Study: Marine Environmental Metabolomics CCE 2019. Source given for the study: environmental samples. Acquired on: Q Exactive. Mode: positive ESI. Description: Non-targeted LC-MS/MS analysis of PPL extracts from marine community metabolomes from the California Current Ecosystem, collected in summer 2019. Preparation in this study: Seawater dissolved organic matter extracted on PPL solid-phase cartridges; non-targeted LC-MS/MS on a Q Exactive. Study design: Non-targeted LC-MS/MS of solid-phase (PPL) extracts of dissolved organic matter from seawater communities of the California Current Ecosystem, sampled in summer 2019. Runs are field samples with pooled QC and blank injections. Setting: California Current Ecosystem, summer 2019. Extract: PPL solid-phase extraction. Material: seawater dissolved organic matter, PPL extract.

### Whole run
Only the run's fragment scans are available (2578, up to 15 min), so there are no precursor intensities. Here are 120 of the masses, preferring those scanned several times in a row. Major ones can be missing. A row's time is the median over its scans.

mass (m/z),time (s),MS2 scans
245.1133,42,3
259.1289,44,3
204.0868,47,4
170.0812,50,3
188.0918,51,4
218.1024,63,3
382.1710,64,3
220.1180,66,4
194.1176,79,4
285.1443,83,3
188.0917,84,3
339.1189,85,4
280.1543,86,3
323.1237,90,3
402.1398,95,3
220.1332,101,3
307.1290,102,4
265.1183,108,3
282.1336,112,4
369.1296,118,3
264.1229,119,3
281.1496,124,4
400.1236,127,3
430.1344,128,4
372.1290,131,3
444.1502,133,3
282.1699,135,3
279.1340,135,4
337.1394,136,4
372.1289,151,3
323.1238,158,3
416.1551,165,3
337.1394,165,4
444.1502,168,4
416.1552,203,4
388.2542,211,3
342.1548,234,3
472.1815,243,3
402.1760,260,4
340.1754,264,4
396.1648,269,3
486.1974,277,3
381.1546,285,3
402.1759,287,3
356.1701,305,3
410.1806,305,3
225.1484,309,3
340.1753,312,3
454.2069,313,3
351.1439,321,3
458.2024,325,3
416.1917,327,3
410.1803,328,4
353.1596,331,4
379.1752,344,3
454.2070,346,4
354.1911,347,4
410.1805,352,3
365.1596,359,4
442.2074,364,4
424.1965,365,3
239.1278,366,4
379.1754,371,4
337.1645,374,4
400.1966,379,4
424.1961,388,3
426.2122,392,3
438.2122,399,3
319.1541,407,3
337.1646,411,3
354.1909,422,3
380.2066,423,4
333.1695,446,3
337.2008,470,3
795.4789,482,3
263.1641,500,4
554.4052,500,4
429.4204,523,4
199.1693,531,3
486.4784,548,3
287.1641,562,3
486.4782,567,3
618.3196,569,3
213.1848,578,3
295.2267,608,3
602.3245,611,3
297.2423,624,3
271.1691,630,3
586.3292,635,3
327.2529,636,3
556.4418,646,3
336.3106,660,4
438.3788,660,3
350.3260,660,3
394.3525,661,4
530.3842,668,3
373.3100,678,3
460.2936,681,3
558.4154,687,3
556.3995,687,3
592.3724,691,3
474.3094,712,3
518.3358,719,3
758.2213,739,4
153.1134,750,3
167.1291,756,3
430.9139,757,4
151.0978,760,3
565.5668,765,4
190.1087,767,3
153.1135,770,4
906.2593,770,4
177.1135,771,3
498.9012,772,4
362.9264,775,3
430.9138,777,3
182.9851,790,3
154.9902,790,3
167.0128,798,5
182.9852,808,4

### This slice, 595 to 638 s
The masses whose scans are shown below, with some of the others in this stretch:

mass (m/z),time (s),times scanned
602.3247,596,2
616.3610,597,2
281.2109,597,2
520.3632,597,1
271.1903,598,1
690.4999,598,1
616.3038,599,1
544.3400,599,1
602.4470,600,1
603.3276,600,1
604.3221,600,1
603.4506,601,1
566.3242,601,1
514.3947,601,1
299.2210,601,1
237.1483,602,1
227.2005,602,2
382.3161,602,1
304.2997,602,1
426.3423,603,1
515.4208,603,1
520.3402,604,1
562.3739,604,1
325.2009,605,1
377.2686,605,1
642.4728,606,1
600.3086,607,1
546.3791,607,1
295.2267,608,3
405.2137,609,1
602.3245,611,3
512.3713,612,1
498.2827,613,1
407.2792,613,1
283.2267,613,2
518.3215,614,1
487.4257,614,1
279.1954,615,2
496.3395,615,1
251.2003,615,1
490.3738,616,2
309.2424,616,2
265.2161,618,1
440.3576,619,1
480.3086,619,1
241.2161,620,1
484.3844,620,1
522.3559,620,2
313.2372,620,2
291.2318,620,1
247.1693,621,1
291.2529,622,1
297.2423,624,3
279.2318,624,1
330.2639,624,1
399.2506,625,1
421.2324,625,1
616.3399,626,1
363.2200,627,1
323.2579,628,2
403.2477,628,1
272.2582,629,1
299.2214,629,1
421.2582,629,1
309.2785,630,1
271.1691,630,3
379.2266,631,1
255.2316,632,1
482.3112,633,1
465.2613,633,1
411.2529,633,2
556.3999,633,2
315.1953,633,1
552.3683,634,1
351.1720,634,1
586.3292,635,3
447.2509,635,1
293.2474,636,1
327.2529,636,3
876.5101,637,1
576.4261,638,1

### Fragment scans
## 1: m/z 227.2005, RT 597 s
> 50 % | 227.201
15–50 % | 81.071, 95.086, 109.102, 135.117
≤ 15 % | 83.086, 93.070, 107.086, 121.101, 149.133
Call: The ion is C14H27O2+. Estimated probability 1.00.
Fragment ions: 81.071: C6H9+; 83.086: C6H11+; 93.070: C7H9+; 95.086: C7H11+; 107.086: C8H11+; 109.102: C8H13+; 149.133: C11H17+; 227.201: C14H27O2+ precursor

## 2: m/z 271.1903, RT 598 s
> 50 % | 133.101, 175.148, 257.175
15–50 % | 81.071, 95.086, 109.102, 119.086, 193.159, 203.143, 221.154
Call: Tentatively the lipid FA 14:2;O2 methyl ester (C15H26O4, [M+H]+). Estimated probability 0.53.
Fragment ions: 81.071: C6H9+; 95.086: C7H11+; 109.102: C8H13+; 119.086: C9H11+; 175.148: C13H19+; 193.159: C13H21O+; 203.143: C14H19O+; 221.154: C14H21O2+; 257.175: C14H25O4+

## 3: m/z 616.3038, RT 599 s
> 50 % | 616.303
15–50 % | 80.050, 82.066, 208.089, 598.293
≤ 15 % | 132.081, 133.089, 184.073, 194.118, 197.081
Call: Formula candidates: C38H43NNaO5+ 0.22. Fragments with one fitting formula: 132.081 C9H10N+, 82.066 C5H8N+, 80.050 C5H6N+.

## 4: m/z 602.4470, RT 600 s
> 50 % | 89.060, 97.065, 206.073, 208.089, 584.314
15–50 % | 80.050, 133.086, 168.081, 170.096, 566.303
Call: The ion is C29H64NO11+. Estimated probability 0.97. Likely class: Organooxygen compounds. This scan alone may not settle the call.
Fragment ions: 89.060: C4H9O2+; 97.065: C6H9O+; 168.081: C12H10N+; 170.096: C12H12N+; 208.089: C15H12O+•

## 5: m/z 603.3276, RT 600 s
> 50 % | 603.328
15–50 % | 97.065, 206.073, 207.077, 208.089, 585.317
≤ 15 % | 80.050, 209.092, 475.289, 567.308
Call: Mass differences fit 2 H2O to 567.308. Fragments with one fitting formula: 97.065 C6H9O+, 80.050 C5H6N+.

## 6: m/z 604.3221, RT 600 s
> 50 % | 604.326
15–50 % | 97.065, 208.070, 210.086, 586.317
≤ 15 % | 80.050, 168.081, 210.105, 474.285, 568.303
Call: Mass differences fit 2 H2O to 568.303. Fragments with one fitting formula: 97.065 C6H9O+, 80.050 C5H6N+.

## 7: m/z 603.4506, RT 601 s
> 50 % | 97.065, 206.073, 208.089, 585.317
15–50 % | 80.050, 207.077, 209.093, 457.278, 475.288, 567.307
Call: Best ion formula, uncertain: C29H64NO11+. What was isolated is the M+1 isotope of that ion.

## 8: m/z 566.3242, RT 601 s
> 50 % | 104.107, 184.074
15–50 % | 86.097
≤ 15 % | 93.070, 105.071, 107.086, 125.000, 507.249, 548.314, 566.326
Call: Tentatively the lipid LPC 22:7 (C30H48NO7P, [M+H]+). Estimated probability 0.76.
Fragment ions: 86.097: C5H12N+; 104.107: C5H14NO+; 125.000: C2H6O4P+; 184.074: C5H15NO4P+; 566.326: C30H49NO7P+ precursor

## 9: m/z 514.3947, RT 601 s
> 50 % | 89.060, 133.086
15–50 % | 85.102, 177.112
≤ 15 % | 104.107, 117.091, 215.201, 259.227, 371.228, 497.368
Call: [M+NH4]+ of C25H52O9; best candidate, uncertain: CCCCCCCCCOCCOCCOCCOCCOCCOCCOCCOCCO. Estimated probability 0.65. Likely class: Organooxygen compounds.
Chance of each structure for C25H52O9 [M+NH4]+: CCCCCCCCCOCCOCCOCCOCCOCCOCCOCCOCCO (0.65); other (0.35)
Fragment ions: 85.102: C6H13+; 89.060: C4H9O2+; 117.091: C6H13O2+; 177.112: C8H17O4+; 215.201: C13H27O2+; 259.227: C15H31O3+; 371.228: C16H35O9+; 497.368: C25H53O9+

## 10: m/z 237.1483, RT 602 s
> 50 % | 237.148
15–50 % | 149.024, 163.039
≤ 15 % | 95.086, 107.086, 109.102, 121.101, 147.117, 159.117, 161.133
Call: The ion is C14H21O3+. Estimated probability 0.99.
Fragment ions: 95.086: C7H11+; 107.086: C8H11+; 109.102: C8H13+; 147.117: C11H15+; 159.117: C12H15+; 161.133: C12H17+; 237.148: C14H21O3+ precursor

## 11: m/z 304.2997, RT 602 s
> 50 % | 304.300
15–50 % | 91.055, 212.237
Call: [M]+ of C21H38N: Benzododecinium, CCCCCCCCCCCC[N+](C)(C)Cc1ccccc1, or an isomer much like it. Estimated probability 0.97. Likely class: Benzene and substituted derivatives.
Fragment ions: 91.055: C7H7+; 212.237: C14H30N+; 304.300: C21H38N+ precursor

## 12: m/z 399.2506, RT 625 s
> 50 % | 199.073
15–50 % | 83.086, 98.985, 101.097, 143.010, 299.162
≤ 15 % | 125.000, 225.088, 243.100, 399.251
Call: Level 2: Tri(butoxyethyl)phosphate | C18H39O7P | [M+H]+ | CCCCOCCOP(=O)(OCCOCCCC)OCCOCCCC Stereochemistry is not determined.
Fragment ions: 83.086: C6H11+; 98.985: H4O4P+; 101.097: C6H13O+ (*CCOCCCC); 125.000: C2H6O4P+; 143.010: C2H8O5P+; 199.073: C6H16O5P+; 243.100: C8H20O6P+; 299.162: C12H28O6P+ (*OP(=O)(OCCOCCCC)OCCOCCCC); 399.251: C18H40O7P+ precursor

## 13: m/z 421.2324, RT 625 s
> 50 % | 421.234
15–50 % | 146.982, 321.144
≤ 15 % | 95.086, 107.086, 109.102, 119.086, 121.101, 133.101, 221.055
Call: Elutes with scan 12, and together they fit one molecule, C18H39O7P, as [M+H]+ there and [M+Na]+ here. Likely Tri(butoxyethyl)phosphate, CCCCOCCOP(=O)(OCCOCCCC)OCCOCCCC (C18H39O7P, [M+Na]+). Estimated probability 0.77. Likely class: Organic phosphoric acids and derivatives.
Chance of each structure for C18H39O7P [M+Na]+: Tri(butoxyethyl)phosphate, CCCCOCCOP(=O)(OCCOCCCC)OCCOCCCC (0.77); tris[2-(2-methylpropoxy)ethyl] phosphate, CC(C)COCCOP(=O)(OCCOCC(C)C)OCCOCC(C)C (0.05); other (0.18)
Fragment ions: 95.086: C7H11+; 107.086: C8H11+; 109.102: C8H13+; 119.086: C9H11+; 146.982: C2H5NaO4P+; 221.055: C6H15NaO5P+; 321.144: C12H27NaO6P+; 421.234: C18H39NaO7P+ precursor

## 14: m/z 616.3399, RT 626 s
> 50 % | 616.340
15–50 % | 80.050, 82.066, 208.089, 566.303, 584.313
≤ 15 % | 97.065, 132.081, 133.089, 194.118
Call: Fragments with one fitting formula: 132.081 C9H10N+, 97.065 C6H9O+, 82.066 C5H8N+, 80.050 C5H6N+.

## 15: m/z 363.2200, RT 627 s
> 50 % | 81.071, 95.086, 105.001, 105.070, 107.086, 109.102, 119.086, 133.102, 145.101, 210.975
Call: Best ion formula, uncertain: C18H35O5S+. This spectrum alone may not be enough to confirm it. Estimated probability 0.54.
Fragment ions: 81.071: C6H9+; 95.086: C7H11+; 105.001: C3H5O2S+; 105.070: C8H9+; 107.086: C8H11+; 109.102: C8H13+; 119.086: C9H11+

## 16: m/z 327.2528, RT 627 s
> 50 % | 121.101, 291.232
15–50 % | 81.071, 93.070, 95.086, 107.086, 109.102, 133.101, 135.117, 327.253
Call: The ion is C19H35O4+. Estimated probability 1.00.
Fragment ions: 81.071: C6H9+; 93.070: C7H9+; 95.086: C7H11+; 107.086: C8H11+; 109.102: C8H13+; 135.117: C10H15+; 291.232: C19H31O2+; 327.253: C19H35O4+ precursor

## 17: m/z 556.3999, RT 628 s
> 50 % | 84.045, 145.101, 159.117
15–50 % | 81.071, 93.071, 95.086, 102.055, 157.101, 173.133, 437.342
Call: Ion C34H54NO5+, likely [M+H]+ of C34H53NO5; structure open. Estimated probability 0.84.
Fragment ions: 81.071: C6H9+; 84.045: C4H6NO+; 93.071: C7H9+; 95.086: C7H11+; 102.055: C4H8NO2+; 157.101: C12H13+; 159.117: C12H15+; 173.133: C13H17+; 437.342: C30H45O2+

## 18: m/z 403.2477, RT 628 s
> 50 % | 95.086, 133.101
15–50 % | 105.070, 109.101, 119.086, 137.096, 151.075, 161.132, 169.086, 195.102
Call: The ion is C24H35O5+. Estimated probability 1.00.
Fragment ions: 95.086: C7H11+; 105.070: C8H9+; 109.101: C8H13+; 119.086: C9H11+; 137.096: C9H13O+; 151.075: C9H11O2+; 161.132: C12H17+; 169.086: C9H13O3+; 195.102: C11H15O3+

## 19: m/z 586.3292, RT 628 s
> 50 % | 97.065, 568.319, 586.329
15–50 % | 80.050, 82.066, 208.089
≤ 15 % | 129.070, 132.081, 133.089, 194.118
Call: Formula candidates: C35H44N3O5+ 0.09. Fragments with one fitting formula: 132.081 C9H10N+, 129.070 C10H9+, 97.065 C6H9O+, 82.066 C5H8N+, 80.050 C5H6N+.

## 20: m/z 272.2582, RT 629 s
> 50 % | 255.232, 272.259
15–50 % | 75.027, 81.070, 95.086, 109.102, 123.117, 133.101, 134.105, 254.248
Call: [M+H]+ of C16H33NO2; probably Myristoyl Ethanolamide, CCCCCCCCCCCCCC(=O)NCCO or a near isomer. Estimated probability 0.72.
Chance of each structure for C16H33NO2 [M+H]+: Myristoyl Ethanolamide, CCCCCCCCCCCCCC(=O)NCCO (0.20); other (0.80)
Fragment ions: 81.070: C6H9+; 95.086: C7H11+; 109.102: C8H13+; 123.117: C9H15+; 254.248: C16H32NO+; 255.232: C16H31O2+; 272.259: C16H34NO2+ precursor

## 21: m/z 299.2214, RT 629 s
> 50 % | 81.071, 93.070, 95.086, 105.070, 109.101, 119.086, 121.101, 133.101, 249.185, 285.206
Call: Ion C17H31O4+, likely [M+H]+ of C17H30O4; structure open. Estimated probability 0.86.
Fragment ions: 81.071: C6H9+; 93.070: C7H9+; 95.086: C7H11+; 105.070: C8H9+; 109.101: C8H13+; 119.086: C9H11+; 249.185: C16H25O2+

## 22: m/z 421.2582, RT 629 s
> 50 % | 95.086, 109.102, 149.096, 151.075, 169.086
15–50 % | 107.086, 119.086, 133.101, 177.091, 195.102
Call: The ion is C24H37O6+. Estimated probability 1.00.
Fragment ions: 95.086: C7H11+; 107.086: C8H11+; 109.102: C8H13+; 119.086: C9H11+; 149.096: C10H13O+; 151.075: C9H11O2+; 169.086: C9H13O3+; 177.091: C11H13O2+; 195.102: C11H15O3+

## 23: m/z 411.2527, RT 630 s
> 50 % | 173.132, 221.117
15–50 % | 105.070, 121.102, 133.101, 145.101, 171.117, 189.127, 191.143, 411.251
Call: The ion is C26H35O4+. Estimated probability 0.94.
Fragment ions: 105.070: C8H9+; 171.117: C13H15+; 173.132: C13H17+; 189.127: C13H17O+; 191.143: C13H19O+; 411.251: C26H35O4+ precursor

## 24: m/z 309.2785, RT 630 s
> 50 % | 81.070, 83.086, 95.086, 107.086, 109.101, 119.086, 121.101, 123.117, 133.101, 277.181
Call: Ion C20H37O2+, likely [M+H]+ of C20H36O2; structure open. Estimated probability 0.88.
Fragment ions: 81.070: C6H9+; 83.086: C6H11+; 95.086: C7H11+; 107.086: C8H11+; 109.101: C8H13+; 119.086: C9H11+; 123.117: C9H15+

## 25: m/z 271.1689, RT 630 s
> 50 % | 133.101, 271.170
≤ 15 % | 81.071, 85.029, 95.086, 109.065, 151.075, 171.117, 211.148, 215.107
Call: The ion is C18H23O2+. Estimated probability 1.00.
Fragment ions: 81.071: C6H9+; 85.029: C4H5O2+; 95.086: C7H11+; 109.065: C7H9O+; 151.075: C9H11O2+; 171.117: C13H15+; 211.148: C16H19+; 215.107: C14H15O2+; 271.170: C18H23O2+ precursor

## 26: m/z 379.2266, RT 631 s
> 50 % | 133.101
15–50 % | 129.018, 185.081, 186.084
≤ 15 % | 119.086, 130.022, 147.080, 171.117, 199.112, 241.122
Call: Best ion formula, uncertain: C25H31O3+. Estimated probability 0.59.
Fragment ions: 119.086: C9H11+; 147.080: C10H11O+; 171.117: C13H15+; 199.112: C14H15O+; 241.122: C16H17O2+

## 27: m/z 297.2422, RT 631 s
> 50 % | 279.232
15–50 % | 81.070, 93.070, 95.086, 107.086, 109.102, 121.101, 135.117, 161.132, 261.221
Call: The ion is C18H33O3+. Estimated probability 1.00.
Fragment ions: 81.070: C6H9+; 93.070: C7H9+; 95.086: C7H11+; 107.086: C8H11+; 109.102: C8H13+; 135.117: C10H15+; 161.132: C12H17+; 261.221: C18H29O+; 279.232: C18H31O2+

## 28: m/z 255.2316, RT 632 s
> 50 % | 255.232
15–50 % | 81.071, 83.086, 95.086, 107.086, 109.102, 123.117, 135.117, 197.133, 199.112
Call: Elutes with scan 20, and the two masses fit one molecule, C16H33NO2, as [M+H]+ there and [M+H-NH3]+ here. The ion is then C16H31O2+.
Fragment ions: 81.071: C6H9+; 83.086: C6H11+; 95.086: C7H11+; 107.086: C8H11+; 109.102: C8H13+; 123.117: C9H15+; 135.117: C10H15+; 255.232: C16H31O2+ precursor

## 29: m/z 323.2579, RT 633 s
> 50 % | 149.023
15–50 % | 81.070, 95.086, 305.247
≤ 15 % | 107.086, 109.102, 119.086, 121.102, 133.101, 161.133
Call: Ion C20H35O3+, likely [M+H]+ of C20H34O3; structure open.

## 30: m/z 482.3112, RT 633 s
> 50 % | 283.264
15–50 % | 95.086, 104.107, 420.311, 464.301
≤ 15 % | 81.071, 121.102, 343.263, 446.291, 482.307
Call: Best ion formula, uncertain: C26H44NO7+. Estimated probability 0.61.
Fragment ions: 81.071: C6H9+; 95.086: C7H11+; 104.107: C5H14NO+; 283.264: C18H35O2+; 420.311: C25H42NO4+; 446.291: C26H40NO5+; 464.301: C26H42NO6+

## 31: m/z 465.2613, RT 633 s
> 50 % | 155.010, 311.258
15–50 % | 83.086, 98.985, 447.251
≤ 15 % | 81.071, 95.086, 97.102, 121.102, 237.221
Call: Best ion formula, uncertain: C22H42O8P+. Estimated probability 0.81.
Fragment ions: 81.071: C6H9+; 83.086: C6H11+; 95.086: C7H11+; 97.102: C7H13+; 98.985: H4O4P+; 155.010: C3H8O5P+; 237.221: C16H29O+; 311.258: C19H35O3+; 447.251: C22H40O7P+

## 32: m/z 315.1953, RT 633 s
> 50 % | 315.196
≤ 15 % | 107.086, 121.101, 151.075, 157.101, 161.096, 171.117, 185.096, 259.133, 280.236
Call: The ion is C20H27O3+. Estimated probability 1.00.
Chance of each structure for C20H26O3 [M+H]+: 4-Oxoretinoic acid, CC(C=CC1=C(C)C(=O)CCC1(C)C)=CC=CC(C)=CC(=O)O (0.25); other (0.75)
Fragment ions: 107.086: C8H11+; 151.075: C9H11O2+; 157.101: C12H13+; 161.096: C11H13O+; 171.117: C13H15+; 185.096: C13H13O+; 259.133: C16H19O3+; 315.196: C20H27O3+ precursor

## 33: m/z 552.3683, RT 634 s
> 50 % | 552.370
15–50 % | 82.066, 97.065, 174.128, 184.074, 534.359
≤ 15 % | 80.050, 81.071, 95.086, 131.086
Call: Level 4: C34H50NO5+.
Fragment ions: 80.050: C5H6N+; 81.071: C6H9+; 82.066: C5H8N+; 95.086: C7H11+; 97.065: C6H9O+; 131.086: C10H11+; 174.128: C12H16N+; 534.359: C34H48NO4+; 552.370: C34H50NO5+ precursor

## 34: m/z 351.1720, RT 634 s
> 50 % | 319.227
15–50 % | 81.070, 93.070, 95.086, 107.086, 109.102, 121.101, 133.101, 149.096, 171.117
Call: Fragments with one fitting formula: 171.117 C13H15+, 149.096 C10H13O+, 109.102 C8H13+, 107.086 C8H11+, 95.086 C7H11+, 93.070 C7H9+, 81.070 C6H9+.

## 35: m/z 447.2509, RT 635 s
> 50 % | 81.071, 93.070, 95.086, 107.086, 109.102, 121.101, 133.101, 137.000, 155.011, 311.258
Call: Best ion formula, uncertain: C22H40O7P+. This ion alone may not settle the call. Estimated probability 0.77.
Fragment ions: 81.071: C6H9+; 93.070: C7H9+; 95.086: C7H11+; 107.086: C8H11+; 109.102: C8H13+; 137.000: C3H6O4P+; 155.011: C3H8O5P+

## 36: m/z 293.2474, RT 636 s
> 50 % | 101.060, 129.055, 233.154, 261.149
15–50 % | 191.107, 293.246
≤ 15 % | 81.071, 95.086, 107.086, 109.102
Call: Best ion formula, uncertain: C19H33O2+. Some main peaks are unassigned, so the spectrum may be mixed.

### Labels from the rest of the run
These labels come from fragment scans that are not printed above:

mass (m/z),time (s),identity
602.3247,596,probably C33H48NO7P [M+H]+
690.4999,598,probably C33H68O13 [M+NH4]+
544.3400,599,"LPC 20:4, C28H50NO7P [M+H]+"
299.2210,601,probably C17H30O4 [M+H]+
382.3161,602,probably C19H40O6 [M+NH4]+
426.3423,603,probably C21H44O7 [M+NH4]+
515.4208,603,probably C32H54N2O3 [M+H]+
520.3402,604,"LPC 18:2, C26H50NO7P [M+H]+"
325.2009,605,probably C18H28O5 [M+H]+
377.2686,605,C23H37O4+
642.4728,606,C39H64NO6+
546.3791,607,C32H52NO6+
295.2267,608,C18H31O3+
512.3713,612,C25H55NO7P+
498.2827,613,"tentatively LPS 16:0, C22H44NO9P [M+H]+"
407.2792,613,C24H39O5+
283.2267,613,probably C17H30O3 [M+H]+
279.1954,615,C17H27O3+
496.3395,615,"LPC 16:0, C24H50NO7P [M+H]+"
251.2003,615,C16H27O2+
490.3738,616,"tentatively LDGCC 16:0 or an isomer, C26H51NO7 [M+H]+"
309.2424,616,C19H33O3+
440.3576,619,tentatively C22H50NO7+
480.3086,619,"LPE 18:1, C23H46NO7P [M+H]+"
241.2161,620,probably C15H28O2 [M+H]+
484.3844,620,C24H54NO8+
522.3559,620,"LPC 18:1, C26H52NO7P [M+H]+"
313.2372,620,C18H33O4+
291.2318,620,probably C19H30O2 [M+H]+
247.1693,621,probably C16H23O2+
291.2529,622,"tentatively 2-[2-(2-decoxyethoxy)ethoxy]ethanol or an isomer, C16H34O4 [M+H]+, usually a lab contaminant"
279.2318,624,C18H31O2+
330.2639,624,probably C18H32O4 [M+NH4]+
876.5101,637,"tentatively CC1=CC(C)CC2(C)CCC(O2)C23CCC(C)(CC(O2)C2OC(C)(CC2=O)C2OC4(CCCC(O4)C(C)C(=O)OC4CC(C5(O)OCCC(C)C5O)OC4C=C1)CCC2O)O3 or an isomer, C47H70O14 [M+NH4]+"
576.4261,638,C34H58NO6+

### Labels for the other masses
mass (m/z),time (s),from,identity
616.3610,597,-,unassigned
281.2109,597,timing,probably [M+H-H2O]+ of the molecule that gives 299.2210 (C17H30O4)
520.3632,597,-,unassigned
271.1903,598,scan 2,"tentatively FA 14:2;O2 methyl ester, C15H26O4 [M+H]+"
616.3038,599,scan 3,unassigned
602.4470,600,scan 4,probably C29H64NO11+
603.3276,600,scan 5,unassigned
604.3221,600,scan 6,unassigned
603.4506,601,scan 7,perhaps an isotope peak of C29H64NO11+
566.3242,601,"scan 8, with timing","tentatively LPC 22:7, C30H48NO7P [M+H]+, though it may just be [M+Na]+ of the molecule that gives 544.3400 (LPC 20:4)"
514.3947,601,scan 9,"tentatively CCCCCCCCCOCCOCCOCCOCCOCCOCCOCCOCCO, C25H52O9 [M+NH4]+, usually a lab contaminant"
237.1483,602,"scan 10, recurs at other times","C14H21O3+ (perhaps background, or a peak's tail)"
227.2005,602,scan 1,C14H27O2+
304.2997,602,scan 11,"Benzododecinium or an isomer, C21H38N [M]+, usually a lab contaminant"
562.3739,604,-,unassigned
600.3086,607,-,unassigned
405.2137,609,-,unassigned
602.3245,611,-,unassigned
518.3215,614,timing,probably [M+Na]+ of the molecule that gives 496.3395 (LPC 16:0)
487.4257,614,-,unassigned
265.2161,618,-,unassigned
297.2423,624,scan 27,C18H33O3+
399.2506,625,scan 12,"putatively Tri(butoxyethyl)phosphate, C18H39O7P [M+H]+, usually a lab contaminant"
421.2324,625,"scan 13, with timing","probably [M+Na]+ of the molecule that gives 399.2506 (putatively Tri(butoxyethyl)phosphate), usually a lab contaminant"
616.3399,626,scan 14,unassigned
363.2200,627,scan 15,tentatively C18H35O5S+
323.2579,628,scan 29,probably C20H34O3 [M+H]+
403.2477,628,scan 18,C24H35O5+
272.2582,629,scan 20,"likely Myristoyl Ethanolamide or an isomer, C16H33NO2 [M+H]+"
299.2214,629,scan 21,probably C17H30O4 [M+H]+
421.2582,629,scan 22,C24H37O6+
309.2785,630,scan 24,probably C20H36O2 [M+H]+
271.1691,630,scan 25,C18H23O2+
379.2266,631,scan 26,tentatively C25H31O3+
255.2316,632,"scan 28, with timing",probably [M+H-NH3]+ of the molecule that gives 272.2582 (likely Myristoyl Ethanolamide or an isomer)
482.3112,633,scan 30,tentatively C26H44NO7+
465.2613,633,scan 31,tentatively C22H42O8P+
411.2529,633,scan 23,C26H35O4+
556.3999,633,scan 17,probably C34H53NO5 [M+H]+
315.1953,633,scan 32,C20H27O3+
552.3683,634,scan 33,C34H50NO5+
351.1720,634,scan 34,unassigned
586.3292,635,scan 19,unassigned
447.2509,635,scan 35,tentatively C22H40O7P+
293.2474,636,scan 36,tentatively C19H33O2+ (the spectrum may be mixed)
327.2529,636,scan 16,C19H35O4+

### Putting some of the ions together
- At 601 s, 2 masses probably come from one molecule, C17H30O4: 299.2210 [M+H]+ and 281.2109 [M+H-H2O]+.
- At 615 s, 2 masses probably come from one molecule, LPC 16:0 (C24H50NO7P): 496.3395 [M+H]+ and 518.3215 [M+Na]+.
- At 625 s, 2 masses probably come from one molecule, putatively Tri(butoxyethyl)phosphate (C18H39O7P), usually a lab contaminant: 399.2506 [M+H]+ and 421.2324 [M+Na]+.
- At 629 s, 2 masses probably come from one molecule, likely Myristoyl Ethanolamide or an isomer (C16H33NO2): 272.2582 [M+H]+ and 255.2316 [M+H-NH3]+.